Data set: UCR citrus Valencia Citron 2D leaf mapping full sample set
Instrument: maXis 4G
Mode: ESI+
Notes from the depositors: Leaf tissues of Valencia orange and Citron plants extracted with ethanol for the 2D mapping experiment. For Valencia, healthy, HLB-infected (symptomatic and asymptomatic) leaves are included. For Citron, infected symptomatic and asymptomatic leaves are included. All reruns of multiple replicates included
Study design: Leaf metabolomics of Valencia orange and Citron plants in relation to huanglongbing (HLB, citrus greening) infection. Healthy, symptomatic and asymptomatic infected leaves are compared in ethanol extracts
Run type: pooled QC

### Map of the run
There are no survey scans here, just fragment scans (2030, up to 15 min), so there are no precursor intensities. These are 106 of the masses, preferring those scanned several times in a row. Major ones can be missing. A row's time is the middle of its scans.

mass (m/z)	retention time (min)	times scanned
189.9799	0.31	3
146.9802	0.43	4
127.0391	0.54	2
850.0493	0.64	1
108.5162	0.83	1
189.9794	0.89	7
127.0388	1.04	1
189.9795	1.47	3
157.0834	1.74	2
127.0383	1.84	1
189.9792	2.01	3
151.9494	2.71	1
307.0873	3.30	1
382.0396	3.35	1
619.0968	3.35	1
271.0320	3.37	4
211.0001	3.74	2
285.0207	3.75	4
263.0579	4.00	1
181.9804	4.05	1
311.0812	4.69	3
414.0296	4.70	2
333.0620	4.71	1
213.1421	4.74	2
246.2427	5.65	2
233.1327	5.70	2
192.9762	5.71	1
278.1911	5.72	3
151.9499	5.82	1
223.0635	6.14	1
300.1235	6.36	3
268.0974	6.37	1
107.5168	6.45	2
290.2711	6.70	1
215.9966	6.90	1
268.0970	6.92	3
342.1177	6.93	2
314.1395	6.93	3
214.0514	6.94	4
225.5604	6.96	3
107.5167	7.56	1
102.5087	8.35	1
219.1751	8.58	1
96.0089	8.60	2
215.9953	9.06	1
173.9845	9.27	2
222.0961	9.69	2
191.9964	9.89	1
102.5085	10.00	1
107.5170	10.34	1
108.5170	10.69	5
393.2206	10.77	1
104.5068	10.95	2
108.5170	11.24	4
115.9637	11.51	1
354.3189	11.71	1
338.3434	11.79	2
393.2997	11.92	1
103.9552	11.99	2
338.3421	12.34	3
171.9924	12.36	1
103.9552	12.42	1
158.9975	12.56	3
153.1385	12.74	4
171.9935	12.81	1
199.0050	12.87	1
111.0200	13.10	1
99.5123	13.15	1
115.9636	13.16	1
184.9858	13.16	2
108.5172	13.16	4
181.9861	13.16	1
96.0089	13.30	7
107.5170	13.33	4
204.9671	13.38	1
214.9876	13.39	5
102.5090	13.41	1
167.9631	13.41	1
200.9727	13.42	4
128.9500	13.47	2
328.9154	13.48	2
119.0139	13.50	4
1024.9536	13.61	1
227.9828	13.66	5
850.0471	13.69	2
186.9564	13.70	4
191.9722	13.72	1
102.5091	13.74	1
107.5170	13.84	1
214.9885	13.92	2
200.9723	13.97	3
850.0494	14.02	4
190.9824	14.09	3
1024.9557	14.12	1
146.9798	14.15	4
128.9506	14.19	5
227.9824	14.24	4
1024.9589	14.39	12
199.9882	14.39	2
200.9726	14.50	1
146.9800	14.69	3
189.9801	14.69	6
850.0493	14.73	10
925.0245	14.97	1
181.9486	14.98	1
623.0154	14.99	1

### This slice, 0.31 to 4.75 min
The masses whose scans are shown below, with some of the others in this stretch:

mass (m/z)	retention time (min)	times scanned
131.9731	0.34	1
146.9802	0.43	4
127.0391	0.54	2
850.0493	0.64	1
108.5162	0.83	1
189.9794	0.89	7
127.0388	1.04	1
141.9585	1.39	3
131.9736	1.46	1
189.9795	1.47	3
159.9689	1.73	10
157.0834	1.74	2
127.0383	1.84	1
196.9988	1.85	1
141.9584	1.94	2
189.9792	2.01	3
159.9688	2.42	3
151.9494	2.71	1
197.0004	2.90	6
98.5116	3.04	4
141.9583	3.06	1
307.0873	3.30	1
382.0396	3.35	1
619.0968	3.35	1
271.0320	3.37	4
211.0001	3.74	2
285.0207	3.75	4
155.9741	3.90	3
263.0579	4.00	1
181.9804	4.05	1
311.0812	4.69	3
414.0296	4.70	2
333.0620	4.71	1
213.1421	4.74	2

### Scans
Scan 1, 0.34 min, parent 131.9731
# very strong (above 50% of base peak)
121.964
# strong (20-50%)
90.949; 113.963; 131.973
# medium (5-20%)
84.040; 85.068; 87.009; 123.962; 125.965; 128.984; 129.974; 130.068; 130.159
Reads as iron adduct ion (FeC2H6NO2+). (p = 0.97)

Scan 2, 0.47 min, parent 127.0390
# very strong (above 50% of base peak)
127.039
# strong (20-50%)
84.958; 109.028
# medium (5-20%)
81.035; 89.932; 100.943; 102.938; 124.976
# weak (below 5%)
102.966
The ion is C6H7O3+.

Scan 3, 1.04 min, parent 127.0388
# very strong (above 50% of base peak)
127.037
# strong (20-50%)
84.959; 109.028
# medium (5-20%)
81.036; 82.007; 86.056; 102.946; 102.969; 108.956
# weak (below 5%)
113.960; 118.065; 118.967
Best ion formula, uncertain: C6H7O3+. This spectrum alone may not be enough to confirm it.

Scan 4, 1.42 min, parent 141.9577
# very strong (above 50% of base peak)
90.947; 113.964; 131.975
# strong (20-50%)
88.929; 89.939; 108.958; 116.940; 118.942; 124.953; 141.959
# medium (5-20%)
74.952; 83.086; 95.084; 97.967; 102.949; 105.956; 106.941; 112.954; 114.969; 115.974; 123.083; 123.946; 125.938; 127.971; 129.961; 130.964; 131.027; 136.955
Likely inorganic or metal-containing ion. (p = 0.80)

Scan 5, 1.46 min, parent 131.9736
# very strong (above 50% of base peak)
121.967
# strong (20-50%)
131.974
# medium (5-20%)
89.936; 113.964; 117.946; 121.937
Reads as iron adduct ion (FeC2H6NO2+). A better scan would help confirm this. (p = 0.95)

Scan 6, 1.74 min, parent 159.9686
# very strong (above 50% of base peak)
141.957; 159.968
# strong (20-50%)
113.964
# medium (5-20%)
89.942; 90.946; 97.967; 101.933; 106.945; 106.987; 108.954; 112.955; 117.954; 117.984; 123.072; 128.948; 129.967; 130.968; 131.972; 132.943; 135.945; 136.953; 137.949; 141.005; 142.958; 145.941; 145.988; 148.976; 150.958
Best ion formula, uncertain: C4H2NO4S+. This spectrum alone may not be enough to confirm it.

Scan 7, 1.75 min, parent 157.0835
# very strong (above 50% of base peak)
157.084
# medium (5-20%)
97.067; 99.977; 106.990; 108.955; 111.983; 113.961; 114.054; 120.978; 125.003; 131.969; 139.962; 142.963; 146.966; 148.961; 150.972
Best ion formula, uncertain: C6H14NaO3+. This spectrum alone may not be enough to confirm it.

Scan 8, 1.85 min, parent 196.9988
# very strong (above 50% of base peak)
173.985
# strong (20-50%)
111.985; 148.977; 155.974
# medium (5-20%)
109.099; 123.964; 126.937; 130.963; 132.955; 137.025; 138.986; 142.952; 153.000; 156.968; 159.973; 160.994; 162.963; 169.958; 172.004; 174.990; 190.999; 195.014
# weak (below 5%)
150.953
Likely inorganic or metal-containing ion. A better scan would help confirm this. (p = 0.73)

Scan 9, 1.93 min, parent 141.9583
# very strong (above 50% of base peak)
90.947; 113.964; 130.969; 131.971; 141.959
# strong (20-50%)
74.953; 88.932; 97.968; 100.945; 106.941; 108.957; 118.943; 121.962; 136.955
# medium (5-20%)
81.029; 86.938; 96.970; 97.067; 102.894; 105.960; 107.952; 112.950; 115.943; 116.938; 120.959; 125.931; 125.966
Likely inorganic or metal-containing ion. (p = 0.80)

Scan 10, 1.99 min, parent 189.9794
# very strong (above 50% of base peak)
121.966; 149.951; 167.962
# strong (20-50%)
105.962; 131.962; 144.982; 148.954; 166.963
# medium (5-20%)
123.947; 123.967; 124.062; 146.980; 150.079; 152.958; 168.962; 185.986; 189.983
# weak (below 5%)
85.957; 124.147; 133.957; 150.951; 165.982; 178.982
Likely inorganic or metal-containing ion. (p = 0.80)

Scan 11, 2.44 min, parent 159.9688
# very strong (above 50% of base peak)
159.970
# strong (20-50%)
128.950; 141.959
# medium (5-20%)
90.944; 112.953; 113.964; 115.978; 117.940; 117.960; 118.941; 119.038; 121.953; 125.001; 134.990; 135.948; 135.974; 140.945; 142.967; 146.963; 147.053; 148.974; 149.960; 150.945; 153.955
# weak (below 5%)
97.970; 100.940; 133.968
Best ion formula, uncertain: C4H2NO4S+. This spectrum alone may not be enough to confirm it.

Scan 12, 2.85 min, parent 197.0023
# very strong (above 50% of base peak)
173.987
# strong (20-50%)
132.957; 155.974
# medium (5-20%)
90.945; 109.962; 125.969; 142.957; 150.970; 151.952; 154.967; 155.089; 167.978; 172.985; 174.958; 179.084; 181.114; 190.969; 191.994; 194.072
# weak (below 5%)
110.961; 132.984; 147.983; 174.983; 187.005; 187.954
Likely inorganic or metal-containing ion. (p = 0.80)

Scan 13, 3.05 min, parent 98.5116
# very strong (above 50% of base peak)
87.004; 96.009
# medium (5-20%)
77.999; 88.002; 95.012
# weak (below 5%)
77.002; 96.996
Formula: undetermined. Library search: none.

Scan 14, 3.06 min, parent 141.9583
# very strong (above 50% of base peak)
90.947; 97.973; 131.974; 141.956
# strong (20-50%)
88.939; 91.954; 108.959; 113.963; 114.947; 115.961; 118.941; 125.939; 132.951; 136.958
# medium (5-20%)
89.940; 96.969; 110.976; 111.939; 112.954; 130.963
Neutral losses: HCN to 114.947, CO to 113.963. Formula: undetermined. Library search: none.

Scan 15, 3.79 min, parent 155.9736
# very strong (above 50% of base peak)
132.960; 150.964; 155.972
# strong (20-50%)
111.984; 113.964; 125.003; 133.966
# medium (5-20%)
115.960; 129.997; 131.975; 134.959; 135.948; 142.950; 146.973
Likely inorganic or metal-containing ion. (p = 0.80)

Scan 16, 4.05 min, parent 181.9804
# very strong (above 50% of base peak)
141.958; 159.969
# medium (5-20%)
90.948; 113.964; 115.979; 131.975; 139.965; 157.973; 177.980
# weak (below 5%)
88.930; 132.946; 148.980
Likely inorganic or metal-containing ion. (p = 0.80)

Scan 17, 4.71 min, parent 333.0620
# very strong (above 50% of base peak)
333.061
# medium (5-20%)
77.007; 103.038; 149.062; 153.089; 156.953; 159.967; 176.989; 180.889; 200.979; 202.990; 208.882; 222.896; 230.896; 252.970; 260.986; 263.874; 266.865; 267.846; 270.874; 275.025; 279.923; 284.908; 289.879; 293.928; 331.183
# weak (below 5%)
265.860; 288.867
The ion is C12H14N4NaO4S+. This ion alone may not settle the call.

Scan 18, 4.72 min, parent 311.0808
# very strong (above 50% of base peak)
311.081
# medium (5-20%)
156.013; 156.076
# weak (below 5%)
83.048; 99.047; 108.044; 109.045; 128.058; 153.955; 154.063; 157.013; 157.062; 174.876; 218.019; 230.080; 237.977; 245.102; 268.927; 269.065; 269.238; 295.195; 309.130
[M+H]+ of C12H14N4O4S, probably Sulfadimethoxine, COc1cc(NS(=O)(=O)c2ccc(N)cc2)nc(OC)n1. (p = 0.76). Likely class: Benzene and substituted derivatives.
Assigned peaks:
108.044: C6H6NO+
156.076: C6H10N3O2+ (*Nc1cc(OC)nc(OC)n1)
245.102: C12H13N4O2+ (loss of H2O2S)
311.081: precursor
Possible structures for C12H14N4O4S [M+H]+ (probability):
0.76 Sulfadimethoxine, COc1cc(NS(=O)(=O)c2ccc(N)cc2)nc(OC)n1
0.09 sulphamoprine, COc1cc(OC)nc(NS(=O)(=O)c2ccc(N)cc2)n1
0.05 Sulfadoxine, COc1ncnc(NS(=O)(=O)c2ccc(N)cc2)c1OC
0.10 not listed

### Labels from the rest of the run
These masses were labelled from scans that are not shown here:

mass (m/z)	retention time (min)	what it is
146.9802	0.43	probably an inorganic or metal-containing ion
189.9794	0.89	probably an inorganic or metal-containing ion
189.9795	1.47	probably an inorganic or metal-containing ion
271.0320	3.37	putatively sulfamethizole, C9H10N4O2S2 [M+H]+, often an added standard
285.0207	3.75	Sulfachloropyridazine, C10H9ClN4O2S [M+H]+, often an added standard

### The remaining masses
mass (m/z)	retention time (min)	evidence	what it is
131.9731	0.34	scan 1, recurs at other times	probably an iron adduct ion (perhaps background, or a peak's tail)
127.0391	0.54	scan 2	probably C6H7O3+
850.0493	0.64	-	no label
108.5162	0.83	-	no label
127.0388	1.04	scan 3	tentatively C6H7O3+
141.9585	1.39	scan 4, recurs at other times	probably an inorganic or metal-containing ion (perhaps background, or a peak's tail)
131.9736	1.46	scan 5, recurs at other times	probably an iron adduct ion (perhaps background, or a peak's tail)
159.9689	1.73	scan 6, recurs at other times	tentatively C4H2NO4S+ (perhaps background, or a peak's tail)
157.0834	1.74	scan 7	tentatively C6H14NaO3+
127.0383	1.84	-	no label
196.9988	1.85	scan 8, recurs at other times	probably an inorganic or metal-containing ion (perhaps background, or a peak's tail)
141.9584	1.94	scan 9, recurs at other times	probably an inorganic or metal-containing ion (perhaps background, or a peak's tail)
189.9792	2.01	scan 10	probably an inorganic or metal-containing ion
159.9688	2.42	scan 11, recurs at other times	tentatively C4H2NO4S+ (perhaps background, or a peak's tail)
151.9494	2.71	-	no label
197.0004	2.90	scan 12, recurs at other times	probably an inorganic or metal-containing ion (perhaps background, or a peak's tail)
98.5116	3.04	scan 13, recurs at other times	no label (perhaps background, or a peak's tail)
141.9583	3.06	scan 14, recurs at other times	no label (perhaps background, or a peak's tail)
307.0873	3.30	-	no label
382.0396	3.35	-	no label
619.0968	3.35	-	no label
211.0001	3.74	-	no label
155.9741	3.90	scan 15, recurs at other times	probably an inorganic or metal-containing ion (perhaps background, or a peak's tail)
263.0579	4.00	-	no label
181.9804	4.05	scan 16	probably an inorganic or metal-containing ion
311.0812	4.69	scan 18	likely Sulfadimethoxine, C12H14N4O4S [M+H]+, often an added standard
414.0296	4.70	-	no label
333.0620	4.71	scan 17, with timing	probably [M+Na]+ of the molecule that gives 311.0812 (likely Sulfadimethoxine), often an added standard
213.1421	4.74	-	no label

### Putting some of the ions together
- At 4.69 min, 2 masses probably come from one molecule, likely Sulfadimethoxine (C12H14N4O4S), often an added standard: 311.0812 [M+H]+ and 333.0620 [M+Na]+.